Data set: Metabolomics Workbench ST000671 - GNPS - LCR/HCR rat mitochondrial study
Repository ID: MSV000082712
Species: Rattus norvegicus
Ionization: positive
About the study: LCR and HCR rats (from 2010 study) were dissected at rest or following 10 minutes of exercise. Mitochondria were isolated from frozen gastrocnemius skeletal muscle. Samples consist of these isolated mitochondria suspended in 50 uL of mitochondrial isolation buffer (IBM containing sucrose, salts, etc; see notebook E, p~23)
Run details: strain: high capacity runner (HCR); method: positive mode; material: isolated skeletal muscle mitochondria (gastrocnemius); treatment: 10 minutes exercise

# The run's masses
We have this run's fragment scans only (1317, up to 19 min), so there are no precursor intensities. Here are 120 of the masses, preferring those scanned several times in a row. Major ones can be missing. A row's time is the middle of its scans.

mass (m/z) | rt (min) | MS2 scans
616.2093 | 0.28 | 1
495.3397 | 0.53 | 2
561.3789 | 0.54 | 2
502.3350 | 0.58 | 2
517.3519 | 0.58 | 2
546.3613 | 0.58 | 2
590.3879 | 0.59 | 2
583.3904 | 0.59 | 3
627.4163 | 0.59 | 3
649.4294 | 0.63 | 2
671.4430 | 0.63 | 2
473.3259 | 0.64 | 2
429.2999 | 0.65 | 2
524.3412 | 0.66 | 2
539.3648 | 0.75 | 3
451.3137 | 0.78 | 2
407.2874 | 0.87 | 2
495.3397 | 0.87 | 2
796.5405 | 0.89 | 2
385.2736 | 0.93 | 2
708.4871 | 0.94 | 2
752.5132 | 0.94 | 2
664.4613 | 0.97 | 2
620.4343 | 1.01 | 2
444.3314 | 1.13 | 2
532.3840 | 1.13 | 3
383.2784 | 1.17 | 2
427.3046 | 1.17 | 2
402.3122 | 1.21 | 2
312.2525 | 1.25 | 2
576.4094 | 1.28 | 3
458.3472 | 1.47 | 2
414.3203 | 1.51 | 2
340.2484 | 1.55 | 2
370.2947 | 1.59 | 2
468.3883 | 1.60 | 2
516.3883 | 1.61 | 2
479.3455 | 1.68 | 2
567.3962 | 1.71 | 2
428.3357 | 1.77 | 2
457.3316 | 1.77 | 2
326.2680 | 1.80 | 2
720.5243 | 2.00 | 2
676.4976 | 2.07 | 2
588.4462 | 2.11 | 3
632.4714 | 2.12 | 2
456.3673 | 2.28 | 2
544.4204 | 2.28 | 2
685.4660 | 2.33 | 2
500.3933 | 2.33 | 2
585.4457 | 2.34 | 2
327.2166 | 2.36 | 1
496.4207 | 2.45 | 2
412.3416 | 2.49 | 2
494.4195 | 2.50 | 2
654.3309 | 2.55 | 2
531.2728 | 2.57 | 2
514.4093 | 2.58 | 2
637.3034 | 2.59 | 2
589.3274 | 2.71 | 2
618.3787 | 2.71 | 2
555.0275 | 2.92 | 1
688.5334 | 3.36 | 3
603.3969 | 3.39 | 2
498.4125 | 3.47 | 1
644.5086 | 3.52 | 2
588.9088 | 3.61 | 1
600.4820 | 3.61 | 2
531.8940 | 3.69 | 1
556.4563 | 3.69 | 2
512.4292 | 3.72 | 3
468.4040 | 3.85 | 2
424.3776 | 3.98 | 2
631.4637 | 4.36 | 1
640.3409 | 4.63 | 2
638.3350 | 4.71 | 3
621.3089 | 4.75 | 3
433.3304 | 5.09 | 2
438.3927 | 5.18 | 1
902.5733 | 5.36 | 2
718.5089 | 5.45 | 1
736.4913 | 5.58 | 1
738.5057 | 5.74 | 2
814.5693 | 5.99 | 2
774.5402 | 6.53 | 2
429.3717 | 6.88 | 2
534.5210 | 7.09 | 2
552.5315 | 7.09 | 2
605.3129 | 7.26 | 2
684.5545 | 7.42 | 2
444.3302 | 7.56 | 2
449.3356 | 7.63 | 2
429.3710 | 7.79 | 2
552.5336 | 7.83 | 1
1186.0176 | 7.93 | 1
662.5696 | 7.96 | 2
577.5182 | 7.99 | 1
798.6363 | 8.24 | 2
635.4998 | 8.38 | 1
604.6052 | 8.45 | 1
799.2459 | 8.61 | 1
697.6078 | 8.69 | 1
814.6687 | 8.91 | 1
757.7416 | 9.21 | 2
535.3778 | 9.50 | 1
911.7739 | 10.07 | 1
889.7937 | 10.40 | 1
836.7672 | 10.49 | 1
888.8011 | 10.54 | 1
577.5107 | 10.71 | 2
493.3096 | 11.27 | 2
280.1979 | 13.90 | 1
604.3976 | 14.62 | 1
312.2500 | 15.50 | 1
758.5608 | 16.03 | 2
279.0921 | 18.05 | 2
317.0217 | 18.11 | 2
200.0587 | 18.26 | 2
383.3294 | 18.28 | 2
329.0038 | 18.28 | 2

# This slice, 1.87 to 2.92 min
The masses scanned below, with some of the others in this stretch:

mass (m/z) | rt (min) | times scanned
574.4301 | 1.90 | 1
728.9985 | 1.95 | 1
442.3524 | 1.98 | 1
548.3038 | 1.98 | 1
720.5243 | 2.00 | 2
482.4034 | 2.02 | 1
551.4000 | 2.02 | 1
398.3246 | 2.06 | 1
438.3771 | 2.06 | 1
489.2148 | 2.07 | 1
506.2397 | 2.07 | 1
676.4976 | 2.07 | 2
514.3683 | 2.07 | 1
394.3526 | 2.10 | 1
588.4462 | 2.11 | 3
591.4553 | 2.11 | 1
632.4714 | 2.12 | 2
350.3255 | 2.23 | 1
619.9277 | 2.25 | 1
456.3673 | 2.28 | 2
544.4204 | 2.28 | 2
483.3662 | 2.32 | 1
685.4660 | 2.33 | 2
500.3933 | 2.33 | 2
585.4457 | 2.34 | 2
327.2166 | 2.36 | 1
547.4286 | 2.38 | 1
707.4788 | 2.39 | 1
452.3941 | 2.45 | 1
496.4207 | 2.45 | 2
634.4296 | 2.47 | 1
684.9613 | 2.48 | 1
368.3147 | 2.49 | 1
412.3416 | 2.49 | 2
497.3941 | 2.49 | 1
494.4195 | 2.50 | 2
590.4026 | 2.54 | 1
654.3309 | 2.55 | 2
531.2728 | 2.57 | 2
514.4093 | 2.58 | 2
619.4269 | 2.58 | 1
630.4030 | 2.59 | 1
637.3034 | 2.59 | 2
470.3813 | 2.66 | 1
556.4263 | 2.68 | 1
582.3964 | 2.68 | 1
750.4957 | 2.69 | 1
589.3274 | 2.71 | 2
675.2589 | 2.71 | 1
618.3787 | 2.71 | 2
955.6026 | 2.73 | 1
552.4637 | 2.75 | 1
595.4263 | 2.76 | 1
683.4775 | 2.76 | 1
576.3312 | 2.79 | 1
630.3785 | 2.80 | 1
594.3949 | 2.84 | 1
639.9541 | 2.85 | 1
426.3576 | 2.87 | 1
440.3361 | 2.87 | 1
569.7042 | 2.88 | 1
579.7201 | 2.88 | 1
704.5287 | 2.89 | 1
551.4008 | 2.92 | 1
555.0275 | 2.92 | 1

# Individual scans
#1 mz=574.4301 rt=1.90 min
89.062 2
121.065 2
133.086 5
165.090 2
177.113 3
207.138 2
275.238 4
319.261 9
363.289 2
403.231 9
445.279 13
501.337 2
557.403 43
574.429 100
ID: Ion C31H60NO8+, likely [M+NH4]+ of C31H56O8; structure open. Estimated probability 0.99. Likely class: Benzene and substituted derivatives.
Fragment ions: 574.429: C31H60NO8+ (precursor); 557.403: C31H57O8+ (NH3 lost); 445.279: C23H41O8+; 403.231: C20H35O8+; 275.238: C19H31O+; 207.138: C13H19O2+; 165.090: C10H13O2+; 121.065: C8H9O+

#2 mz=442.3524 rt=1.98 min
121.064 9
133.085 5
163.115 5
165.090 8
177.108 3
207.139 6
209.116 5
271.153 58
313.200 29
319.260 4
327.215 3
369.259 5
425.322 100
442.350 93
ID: Ion C25H48NO5+, likely [M+NH4]+ of C25H44O5; structure open.

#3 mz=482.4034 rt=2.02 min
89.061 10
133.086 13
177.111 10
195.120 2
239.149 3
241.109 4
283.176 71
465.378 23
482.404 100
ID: Ion C25H56NO7+, likely [M+NH4]+ of C25H52O7; structure open. Estimated probability 0.94. Likely class: Organooxygen compounds.
Structure candidates for C25H52O7 [M+NH4]+, most likely first: CCCCCCCCCCCCCOCCOCCOCCOCCOCCOCCO, p=22%; CCCCCCCCCCCC(C)OCCOCCOCCOCCOCCOCCO (in silico), p=10%; something else, p=68%
Fragment ions: 482.404: C25H56NO7+ (precursor); 465.378: C25H53O7+ (NH3 lost); 283.176: C12H27O7+

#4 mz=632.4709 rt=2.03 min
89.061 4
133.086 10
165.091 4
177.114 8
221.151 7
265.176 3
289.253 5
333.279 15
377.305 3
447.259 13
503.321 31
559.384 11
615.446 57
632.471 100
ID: Ion formula probably C34H66NO9+. Estimated probability 0.69. Likely class: Benzene and substituted derivatives.
Structure candidates for C34H62O9 [M+NH4]+, most likely first: CC(C)(C)CC(C)(C)c1ccc(OCCOCCOCCOCCOCCOCCOCCOCCO)c(C(C)(C)C)c1 (in silico), p=10%; CC(C)(C)c1ccc(OCCOCCOCCOCCOCCOCCOCCOCCO)c(C(C)(C)C)c1C(C)(C)C, p=7%; CC(C)(C)c1cc(C(C)(C)C)c(OCCOCCOCCOCCOCCOCCOCCOCCO)c(C(C)(C)C)c1 (in silico), p=3%; something else, p=80%
Fragment ions: 632.471: C34H66NO9+ (precursor); 615.446: C34H63O9+ (NH3 lost); 559.384: C30H55O9+ (C4H11N lost); 503.321: C26H47O9+; 447.259: C22H39O9+; 333.279: C22H37O2+; 289.253: C20H33O+; 165.091: C10H13O2+

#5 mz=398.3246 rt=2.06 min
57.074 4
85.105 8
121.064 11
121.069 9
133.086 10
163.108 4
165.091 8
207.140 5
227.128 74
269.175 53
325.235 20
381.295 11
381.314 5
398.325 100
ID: The ion is C23H44NO4+. Estimated probability 1.00. Likely class: Benzene and substituted derivatives.
Fragment ions: 398.325: C23H44NO4+ (precursor); 325.235: C19H33O4+ (C4H11N lost); 269.175: C15H25O4+; 227.128: C12H19O4+; 165.091: C10H13O2+; 121.064: C8H9O+

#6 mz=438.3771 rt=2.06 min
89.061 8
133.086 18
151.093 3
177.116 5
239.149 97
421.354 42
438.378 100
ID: Ion C23H52NO6+, likely [M+NH4]+ of C23H48O6; structure open. Estimated probability 0.98. Likely class: Organooxygen compounds.
Structure candidates for C23H48O6 [M+NH4]+, most likely first: 2-[2-[2-[2-(2-tridecoxyethoxy)ethoxy]ethoxy]ethoxy]ethanol, CCCCCCCCCCCCCOCCOCCOCCOCCOCCO, p=20%; CCCCCCCCCCCC(C)OCCOCCOCCOCCOCCO (in silico), p=8%; CC(C)CC(C)CCCC(C)CCOCCOCCOCCOCCOCCO, p=3%; something else, p=69%
Fragment ions: 438.378: C23H52NO6+ (precursor); 421.354: C23H49O6+ (NH3 lost); 239.149: C10H23O6+

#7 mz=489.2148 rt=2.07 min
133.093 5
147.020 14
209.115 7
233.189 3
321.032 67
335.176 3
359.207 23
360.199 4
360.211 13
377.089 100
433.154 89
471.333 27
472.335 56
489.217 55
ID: Ion formula probably C23H39O7P2+. This ion alone may not settle the call. Estimated probability 0.80.
Fragment ions: 489.217: C23H39O7P2+ (precursor); 433.154: C19H31O7P2+ (C4H8 lost); 377.089: C15H23O7P2+; 147.020: C5H8O3P+

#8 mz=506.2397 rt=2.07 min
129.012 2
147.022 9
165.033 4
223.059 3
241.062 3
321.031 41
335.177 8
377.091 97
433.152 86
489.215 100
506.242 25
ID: Ion C23H42NO7P2+, likely [M+NH4]+ of C23H38O7P2; structure open. Estimated probability 0.81.
Structure candidates for C23H38O7P2 [M+NH4]+, most likely first: CC(C)(C)c1cc(C(C)(C)C)c(OP2OCC3(CO2)COP(=O)(O)OC3)c(C(C)(C)C)c1 (in silico), p=18%; something else, p=82%
Fragment ions: 506.242: C23H42NO7P2+ (precursor); 489.215: C23H39O7P2+ (NH3 lost); 433.152: C19H31O7P2+ (C4H11N lost); 377.091: C15H23O7P2+; 335.177: C19H28O3P+; 321.031: C11H15O7P2+

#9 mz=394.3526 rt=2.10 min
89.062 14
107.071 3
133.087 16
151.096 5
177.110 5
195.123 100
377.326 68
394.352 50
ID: Ion C21H48NO5+, likely [M+NH4]+ of C21H44O5; structure open. Estimated probability 0.95. Likely class: Organooxygen compounds.
Structure candidates for C21H44O5 [M+NH4]+, most likely first: 2-[2-[2-(2-tridecoxyethoxy)ethoxy]ethoxy]ethanol, CCCCCCCCCCCCCOCCOCCOCCOCCO, p=26%; 2-[2-[2-[2-(11-methyldodecoxy)ethoxy]ethoxy]ethoxy]ethanol, CC(C)CCCCCCCCCCOCCOCCOCCOCCO, p=3%; something else, p=71%
Fragment ions: 394.352: C21H48NO5+ (precursor); 377.326: C21H45O5+ (NH3 lost); 195.123: C8H19O5+; 151.096: C6H15O4+

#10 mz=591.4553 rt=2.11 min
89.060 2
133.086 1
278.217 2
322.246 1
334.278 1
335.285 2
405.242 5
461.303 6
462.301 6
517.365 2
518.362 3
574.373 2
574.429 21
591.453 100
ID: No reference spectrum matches. No confident formula. Neutral losses: NH3 to 574.429. Low-mass fragments fit 89.060 C4H9O2+.

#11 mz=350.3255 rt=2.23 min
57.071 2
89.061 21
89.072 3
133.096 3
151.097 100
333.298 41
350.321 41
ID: Ion C19H44NO4+, likely [M+NH4]+ of C19H40O4; structure open. Estimated probability 0.95. Likely class: Organooxygen compounds.
Structure candidates for C19H40O4 [M+NH4]+, most likely first: 2-[2-(2-tridecoxyethoxy)ethoxy]ethanol, CCCCCCCCCCCCCOCCOCCOCCO, p=50%; 2-[2-[2-(11-methyldodecoxy)ethoxy]ethoxy]ethanol, CC(C)CCCCCCCCCCOCCOCCOCCO, p=8%; something else, p=42%
Fragment ions: 333.298: C19H41O4+ (NH3 lost); 151.097: C6H15O4+

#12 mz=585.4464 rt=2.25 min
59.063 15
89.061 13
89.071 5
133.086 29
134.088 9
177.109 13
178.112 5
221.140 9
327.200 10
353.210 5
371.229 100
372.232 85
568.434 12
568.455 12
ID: Ion formula probably C32H61N2O7+. This ion alone may not settle the call. Estimated probability 0.56.
Fragment ions: 371.229: C19H33NO6+•; 89.071: C3H9N2O+

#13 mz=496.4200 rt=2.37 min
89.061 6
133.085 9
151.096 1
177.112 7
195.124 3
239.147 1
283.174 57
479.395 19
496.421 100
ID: Ion C26H58NO7+, likely [M+NH4]+ of C26H54O7; structure open. Estimated probability 0.99. Likely class: Organooxygen compounds.
Fragment ions: 496.421: C26H58NO7+ (precursor); 479.395: C26H55O7+ (NH3 lost); 283.174: C12H27O7+; 195.124: C8H19O5+

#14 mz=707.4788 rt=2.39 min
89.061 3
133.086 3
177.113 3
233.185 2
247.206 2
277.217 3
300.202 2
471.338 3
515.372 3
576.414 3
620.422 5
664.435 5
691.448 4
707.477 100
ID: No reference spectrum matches. No confident formula. Low-mass fragments fit 133.086 C6H13O3+, 89.061 C4H9O2+. Commonly read as 133.086 (polyethylene glycol unit), 89.061 (polyethylene glycol unit), though other structures fit.

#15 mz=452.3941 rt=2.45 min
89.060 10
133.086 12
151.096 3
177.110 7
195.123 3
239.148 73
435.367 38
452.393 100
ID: Ion C24H54NO6+, likely [M+NH4]+ of C24H50O6; structure open. Estimated probability 0.98. Likely class: Organooxygen compounds.
Structure candidates for C24H50O6 [M+NH4]+, most likely first: CCCCCCCCCCCCCCOCCOCCOCCOCCOCCO, p=43%; CCCCCCCCCCCCC(C)OCCOCCOCCOCCOCCO (in silico), p=5%; something else, p=52%
Fragment ions: 452.393: C24H54NO6+ (precursor); 435.367: C24H51O6+ (NH3 lost); 239.148: C10H23O6+; 195.123: C8H19O5+; 151.096: C6H15O4+

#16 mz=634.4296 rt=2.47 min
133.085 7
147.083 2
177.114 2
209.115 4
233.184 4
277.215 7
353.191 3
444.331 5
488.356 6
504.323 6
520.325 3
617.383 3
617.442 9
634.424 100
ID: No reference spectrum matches. No confident formula.

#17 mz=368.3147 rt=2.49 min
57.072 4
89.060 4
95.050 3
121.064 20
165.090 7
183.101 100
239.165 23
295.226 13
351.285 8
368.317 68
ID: Ion C22H42NO3+, likely [M+NH4]+ of C22H38O3; structure open. Estimated probability 0.91.
Fragment ions: 368.317: C22H42NO3+ (precursor); 295.226: C18H31O3+ (C4H11N lost); 239.165: C14H23O3+; 183.101: C10H15O3+; 165.090: C10H13O2+; 121.064: C8H9O+

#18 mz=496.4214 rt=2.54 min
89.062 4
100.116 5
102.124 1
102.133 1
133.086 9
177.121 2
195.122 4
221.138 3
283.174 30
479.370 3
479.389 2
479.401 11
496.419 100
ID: Ion formula probably C26H58NO7+. A better scan would help confirm this. Estimated probability 0.70.
Structure candidates for C26H54O7 [M+NH4]+, most likely first: 3,6,9,12,15,18-Hexaoxadotriacontan-1-ol, CCCCCCCCCCCCCCOCCOCCOCCOCCOCCOCCO, p=27%; something else, p=73%
Fragment ions: 496.419: C26H58NO7+ (precursor); 283.174: C12H27O7+; 195.122: C8H19O5+

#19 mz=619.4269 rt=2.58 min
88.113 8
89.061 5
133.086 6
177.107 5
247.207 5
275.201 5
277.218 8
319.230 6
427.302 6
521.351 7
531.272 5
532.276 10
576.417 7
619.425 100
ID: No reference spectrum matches. No confident formula.

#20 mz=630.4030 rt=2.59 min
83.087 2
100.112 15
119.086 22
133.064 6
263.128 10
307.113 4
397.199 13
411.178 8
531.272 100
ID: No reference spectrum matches. No confident formula. Low-mass fragments fit 119.086 C9H11+, 100.112 C6H14N+.

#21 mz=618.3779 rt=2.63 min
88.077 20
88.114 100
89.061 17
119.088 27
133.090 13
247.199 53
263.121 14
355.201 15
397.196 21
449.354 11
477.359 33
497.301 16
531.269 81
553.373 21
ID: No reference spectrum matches. No confident formula. Neutral losses: C2H8NO4P to 477.359. Low-mass fragments fit 89.061 C4H9O2+. Commonly read as 89.061 (polyethylene glycol unit), though other structures fit.

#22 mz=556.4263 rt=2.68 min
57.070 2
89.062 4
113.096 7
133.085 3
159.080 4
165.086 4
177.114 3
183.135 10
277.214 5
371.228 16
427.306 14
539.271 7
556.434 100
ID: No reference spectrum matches. No confident formula. Low-mass fragments fit 113.096 C7H13O+, 57.070 C4H9+.

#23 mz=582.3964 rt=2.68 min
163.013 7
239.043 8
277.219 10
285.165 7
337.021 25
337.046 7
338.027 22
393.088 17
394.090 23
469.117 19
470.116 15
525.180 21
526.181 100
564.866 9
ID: Ion formula probably C30H57NNaO8+. This ion alone may not settle the call.

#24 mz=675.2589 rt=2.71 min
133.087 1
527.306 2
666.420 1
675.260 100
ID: Ion formula probably C33H50KO8P2+. This ion alone may not settle the call. Estimated probability 0.70.

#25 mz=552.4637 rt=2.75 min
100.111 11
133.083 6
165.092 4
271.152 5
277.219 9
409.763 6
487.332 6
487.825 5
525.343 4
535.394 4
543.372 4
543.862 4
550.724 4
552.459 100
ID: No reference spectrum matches. No confident formula. Low-mass fragments fit 100.111 C6H14N+.

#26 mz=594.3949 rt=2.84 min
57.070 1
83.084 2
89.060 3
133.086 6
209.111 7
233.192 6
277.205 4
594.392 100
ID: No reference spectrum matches. No confident formula. Low-mass fragments fit 89.060 C4H9O2+, 83.084 C6H11+, 57.070 C4H9+. Commonly read as 89.060 (polyethylene glycol unit), though other structures fit.

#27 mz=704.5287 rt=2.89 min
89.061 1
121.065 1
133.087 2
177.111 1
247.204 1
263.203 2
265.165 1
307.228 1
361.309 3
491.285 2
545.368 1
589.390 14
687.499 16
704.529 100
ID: Ion C38H74NO10+, likely [M+NH4]+ of C38H70O10; structure open. Estimated probability 0.95. Likely class: Benzene and substituted derivatives.
Fragment ions: 704.529: C38H74NO10+ (precursor); 687.499: C38H71O10+ (NH3 lost); 589.390: C31H57O10+; 491.285: C24H43O10+; 361.309: C24H41O2+; 307.228: C19H31O3+; 265.165: C12H25O6+; 247.204: C17H27O+; 121.065: C8H9O+

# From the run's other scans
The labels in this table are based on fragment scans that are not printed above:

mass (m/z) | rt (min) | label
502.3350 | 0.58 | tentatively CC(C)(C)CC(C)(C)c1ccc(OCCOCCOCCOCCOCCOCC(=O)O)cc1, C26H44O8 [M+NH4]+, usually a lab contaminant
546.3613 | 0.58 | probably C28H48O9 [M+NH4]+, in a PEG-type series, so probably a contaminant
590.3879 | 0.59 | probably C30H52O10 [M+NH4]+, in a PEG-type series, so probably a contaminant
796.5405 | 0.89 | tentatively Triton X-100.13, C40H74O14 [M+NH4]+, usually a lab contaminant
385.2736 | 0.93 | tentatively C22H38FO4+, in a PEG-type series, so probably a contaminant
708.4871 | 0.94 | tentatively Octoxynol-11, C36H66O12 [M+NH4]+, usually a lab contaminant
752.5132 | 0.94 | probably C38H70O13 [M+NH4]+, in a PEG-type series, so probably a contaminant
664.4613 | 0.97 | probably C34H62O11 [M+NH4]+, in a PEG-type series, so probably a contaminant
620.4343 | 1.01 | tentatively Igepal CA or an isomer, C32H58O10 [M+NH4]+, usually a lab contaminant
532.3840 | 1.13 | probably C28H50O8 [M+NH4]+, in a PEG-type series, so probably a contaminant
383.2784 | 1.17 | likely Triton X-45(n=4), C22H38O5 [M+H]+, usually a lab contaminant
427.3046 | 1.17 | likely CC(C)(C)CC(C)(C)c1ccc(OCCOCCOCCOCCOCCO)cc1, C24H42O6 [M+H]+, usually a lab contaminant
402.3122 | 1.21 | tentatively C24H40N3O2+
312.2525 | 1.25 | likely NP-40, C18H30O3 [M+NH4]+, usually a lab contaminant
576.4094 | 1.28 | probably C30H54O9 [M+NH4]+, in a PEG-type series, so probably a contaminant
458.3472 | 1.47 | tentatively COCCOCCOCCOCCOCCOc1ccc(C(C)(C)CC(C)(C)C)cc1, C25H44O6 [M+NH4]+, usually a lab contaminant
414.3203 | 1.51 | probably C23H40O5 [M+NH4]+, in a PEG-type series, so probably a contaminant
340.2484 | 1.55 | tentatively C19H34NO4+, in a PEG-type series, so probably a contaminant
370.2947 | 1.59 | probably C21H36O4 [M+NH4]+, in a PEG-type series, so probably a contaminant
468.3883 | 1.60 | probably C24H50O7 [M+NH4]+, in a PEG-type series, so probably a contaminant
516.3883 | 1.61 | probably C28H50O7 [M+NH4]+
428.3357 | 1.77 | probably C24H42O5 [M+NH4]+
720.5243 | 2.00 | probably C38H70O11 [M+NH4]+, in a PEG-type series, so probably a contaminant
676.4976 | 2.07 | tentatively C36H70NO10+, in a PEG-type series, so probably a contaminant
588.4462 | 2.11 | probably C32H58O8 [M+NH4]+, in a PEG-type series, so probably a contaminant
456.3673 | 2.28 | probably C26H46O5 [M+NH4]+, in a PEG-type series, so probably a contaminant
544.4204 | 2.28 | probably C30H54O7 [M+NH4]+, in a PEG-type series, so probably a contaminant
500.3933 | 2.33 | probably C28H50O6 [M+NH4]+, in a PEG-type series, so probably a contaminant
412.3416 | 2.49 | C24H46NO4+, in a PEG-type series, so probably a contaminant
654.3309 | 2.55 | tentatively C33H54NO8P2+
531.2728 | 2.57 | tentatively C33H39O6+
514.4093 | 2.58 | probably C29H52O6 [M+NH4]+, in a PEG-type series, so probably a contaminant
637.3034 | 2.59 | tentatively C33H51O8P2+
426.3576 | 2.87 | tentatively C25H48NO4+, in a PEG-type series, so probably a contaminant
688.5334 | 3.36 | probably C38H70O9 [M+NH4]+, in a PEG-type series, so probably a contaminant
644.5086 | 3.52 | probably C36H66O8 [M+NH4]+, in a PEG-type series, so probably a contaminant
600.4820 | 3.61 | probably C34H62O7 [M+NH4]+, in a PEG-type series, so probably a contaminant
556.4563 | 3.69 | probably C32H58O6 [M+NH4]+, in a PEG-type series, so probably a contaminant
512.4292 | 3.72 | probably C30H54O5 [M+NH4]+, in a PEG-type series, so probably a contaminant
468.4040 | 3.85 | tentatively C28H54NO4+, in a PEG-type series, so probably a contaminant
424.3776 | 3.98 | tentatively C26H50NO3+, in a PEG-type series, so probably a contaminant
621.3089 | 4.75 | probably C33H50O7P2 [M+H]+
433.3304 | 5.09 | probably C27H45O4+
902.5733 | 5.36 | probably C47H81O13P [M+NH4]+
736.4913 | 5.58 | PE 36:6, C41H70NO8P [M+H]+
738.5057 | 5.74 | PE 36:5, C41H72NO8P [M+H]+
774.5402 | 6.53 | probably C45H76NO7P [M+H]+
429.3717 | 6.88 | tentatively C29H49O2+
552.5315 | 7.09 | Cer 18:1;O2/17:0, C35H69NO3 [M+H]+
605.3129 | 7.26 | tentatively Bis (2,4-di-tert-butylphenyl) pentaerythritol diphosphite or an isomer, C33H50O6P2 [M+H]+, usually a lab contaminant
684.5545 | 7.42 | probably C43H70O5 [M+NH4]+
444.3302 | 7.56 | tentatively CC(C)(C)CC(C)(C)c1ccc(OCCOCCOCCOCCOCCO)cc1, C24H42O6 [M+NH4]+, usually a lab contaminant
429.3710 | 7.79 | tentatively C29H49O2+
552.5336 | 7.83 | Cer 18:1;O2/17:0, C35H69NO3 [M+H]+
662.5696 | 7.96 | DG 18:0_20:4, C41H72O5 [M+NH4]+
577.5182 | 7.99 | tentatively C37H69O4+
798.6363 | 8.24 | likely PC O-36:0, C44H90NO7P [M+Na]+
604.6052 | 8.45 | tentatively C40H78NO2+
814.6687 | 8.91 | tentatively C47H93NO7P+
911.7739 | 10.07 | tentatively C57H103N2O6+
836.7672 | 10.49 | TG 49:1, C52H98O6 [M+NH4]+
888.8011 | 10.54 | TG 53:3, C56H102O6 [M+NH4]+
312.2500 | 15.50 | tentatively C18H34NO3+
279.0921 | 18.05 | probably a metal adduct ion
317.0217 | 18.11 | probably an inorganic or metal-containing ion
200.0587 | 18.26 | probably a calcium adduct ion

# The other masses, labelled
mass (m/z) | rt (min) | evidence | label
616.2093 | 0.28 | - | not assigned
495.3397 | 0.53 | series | probably a PEG-type polymer or detergent, one of a series with steps of C2H4O
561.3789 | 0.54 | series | probably a PEG-type polymer or detergent, one of a series with steps of C2H4O
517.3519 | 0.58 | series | probably a PEG-type polymer or detergent, one of a series with steps of C2H4O
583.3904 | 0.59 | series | probably a PEG-type polymer or detergent, one of a series with steps of C2H4O
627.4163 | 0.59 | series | probably a PEG-type polymer or detergent, one of a series with steps of C2H4O
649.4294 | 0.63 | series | probably a PEG-type polymer or detergent, one of a series with steps of C2H4O
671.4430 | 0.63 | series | probably a PEG-type polymer or detergent, one of a series with steps of C2H4O
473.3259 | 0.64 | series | probably a PEG-type polymer or detergent, one of a series with steps of C2H4O
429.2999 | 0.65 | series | probably a PEG-type polymer or detergent, one of a series with steps of C2H4O
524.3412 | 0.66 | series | probably a PEG-type polymer or detergent, one of a series with steps of C2H4O
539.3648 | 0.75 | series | probably a PEG-type polymer or detergent, one of a series with steps of C2H4O
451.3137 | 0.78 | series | probably a PEG-type polymer or detergent, one of a series with steps of C2H4O
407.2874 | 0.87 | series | probably a PEG-type polymer or detergent, one of a series with steps of C2H4O
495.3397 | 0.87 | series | probably a PEG-type polymer or detergent, one of a series with steps of C2H4O
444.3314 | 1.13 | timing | probably [M+NH4]+ of the molecule that gives 427.3046 (likely CC(C)(C)CC(C)(C)c1ccc(OCCOCCOCCOCCOCCO)cc1), usually a lab contaminant
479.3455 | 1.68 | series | probably a PEG-type polymer or detergent, one of a series with steps of C2H4O
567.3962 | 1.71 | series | probably a PEG-type polymer or detergent, one of a series with steps of C2H4O
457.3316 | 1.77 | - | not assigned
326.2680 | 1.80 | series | probably a PEG-type polymer or detergent, one of a series with steps of C2H4O
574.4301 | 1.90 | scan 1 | probably C31H56O8 [M+NH4]+, in a PEG-type series, so probably a contaminant
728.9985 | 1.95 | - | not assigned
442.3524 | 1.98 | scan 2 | probably C25H44O5 [M+NH4]+, in a PEG-type series, so probably a contaminant
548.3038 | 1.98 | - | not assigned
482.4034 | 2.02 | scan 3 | probably C25H52O7 [M+NH4]+
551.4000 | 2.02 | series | probably a PEG-type polymer or detergent, one of a series with steps of C2H4O
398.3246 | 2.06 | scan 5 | C23H44NO4+, in a PEG-type series, so probably a contaminant
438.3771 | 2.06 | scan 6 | probably C23H48O6 [M+NH4]+
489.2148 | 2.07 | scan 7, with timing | probably [M+H]+ of the molecule that gives 506.2397 (C23H38O7P2)
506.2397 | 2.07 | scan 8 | probably C23H38O7P2 [M+NH4]+
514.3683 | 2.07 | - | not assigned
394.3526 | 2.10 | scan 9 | probably C21H44O5 [M+NH4]+
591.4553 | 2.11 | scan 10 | not assigned
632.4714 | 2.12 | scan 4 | tentatively C34H66NO9+, in a PEG-type series, so probably a contaminant
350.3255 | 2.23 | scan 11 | probably C19H40O4 [M+NH4]+
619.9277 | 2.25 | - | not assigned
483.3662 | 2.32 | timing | probably [M+H]+ of the molecule that gives 500.3933 (C28H50O6), in a PEG-type series, so probably a contaminant
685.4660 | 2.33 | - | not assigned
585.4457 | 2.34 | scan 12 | tentatively C32H61N2O7+
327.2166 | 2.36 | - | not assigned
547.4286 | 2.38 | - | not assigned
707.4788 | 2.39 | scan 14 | not assigned
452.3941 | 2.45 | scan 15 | probably C24H50O6 [M+NH4]+
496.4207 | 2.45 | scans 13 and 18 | probably C26H54O7 [M+NH4]+
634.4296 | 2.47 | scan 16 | not assigned
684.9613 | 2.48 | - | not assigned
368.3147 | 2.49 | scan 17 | probably C22H38O3 [M+NH4]+, in a PEG-type series, so probably a contaminant
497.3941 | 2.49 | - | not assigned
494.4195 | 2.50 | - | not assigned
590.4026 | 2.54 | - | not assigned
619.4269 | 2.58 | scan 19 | not assigned
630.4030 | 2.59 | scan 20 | not assigned
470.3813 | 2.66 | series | probably a PEG-type polymer or detergent, one of a series with steps of C2H4O
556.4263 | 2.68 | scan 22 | not assigned
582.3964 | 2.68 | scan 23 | tentatively C30H57NNaO8+
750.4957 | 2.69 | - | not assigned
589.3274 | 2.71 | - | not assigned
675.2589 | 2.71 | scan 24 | tentatively C33H50KO8P2+
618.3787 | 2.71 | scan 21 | not assigned
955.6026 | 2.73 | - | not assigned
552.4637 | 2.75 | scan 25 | not assigned
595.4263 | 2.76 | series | probably a PEG-type polymer or detergent, one of a series with steps of C2H4O
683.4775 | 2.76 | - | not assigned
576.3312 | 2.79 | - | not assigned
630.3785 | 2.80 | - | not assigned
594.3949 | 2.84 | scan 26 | not assigned
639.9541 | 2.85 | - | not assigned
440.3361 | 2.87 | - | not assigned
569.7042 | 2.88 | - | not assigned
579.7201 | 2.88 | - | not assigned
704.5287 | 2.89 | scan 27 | probably C38H70O10 [M+NH4]+
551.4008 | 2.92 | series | probably a PEG-type polymer or detergent, one of a series with steps of C2H4O
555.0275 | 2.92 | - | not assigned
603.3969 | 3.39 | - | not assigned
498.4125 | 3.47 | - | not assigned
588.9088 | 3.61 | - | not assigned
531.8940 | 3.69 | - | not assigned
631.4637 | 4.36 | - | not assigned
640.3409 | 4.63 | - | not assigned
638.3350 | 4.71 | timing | probably [M+NH4]+ of the molecule that gives 621.3089 (C33H50O7P2)
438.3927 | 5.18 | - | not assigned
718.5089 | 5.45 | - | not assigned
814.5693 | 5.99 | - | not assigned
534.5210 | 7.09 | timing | probably [M+H-H2O]+ of the molecule that gives 552.5315 (Cer 18:1;O2/17:0)
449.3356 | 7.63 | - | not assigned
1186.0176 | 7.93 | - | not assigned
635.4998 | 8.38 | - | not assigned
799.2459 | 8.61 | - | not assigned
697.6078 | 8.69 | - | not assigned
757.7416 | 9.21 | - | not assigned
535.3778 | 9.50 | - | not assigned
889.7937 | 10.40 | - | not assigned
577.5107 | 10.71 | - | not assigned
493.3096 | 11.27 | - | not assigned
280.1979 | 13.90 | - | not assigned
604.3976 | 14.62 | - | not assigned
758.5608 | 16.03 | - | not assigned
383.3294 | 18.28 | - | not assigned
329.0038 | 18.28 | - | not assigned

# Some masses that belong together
- At 1.17 min, 2 masses probably come from one molecule, likely CC(C)(C)CC(C)(C)c1ccc(OCCOCCOCCOCCOCCO)cc1 (C24H42O6), usually a lab contaminant: 427.3046 [M+H]+ and 444.3314 [M+NH4]+.
- At 2.07 min, 2 masses probably come from one molecule, C23H38O7P2: 506.2397 [M+NH4]+ and 489.2148 [M+H]+.
- At 2.33 min, 2 masses probably come from one molecule, C28H50O6, in a PEG-type series, so probably a contaminant: 500.3933 [M+NH4]+ and 483.3662 [M+H]+.
- At 4.75 min, 2 masses probably come from one molecule, C33H50O7P2: 621.3089 [M+H]+ and 638.3350 [M+NH4]+.
- At 7.09 min, 2 masses probably come from one molecule, Cer 18:1;O2/17:0 (C35H69NO3): 552.5315 [M+H]+ and 534.5210 [M+H-H2O]+.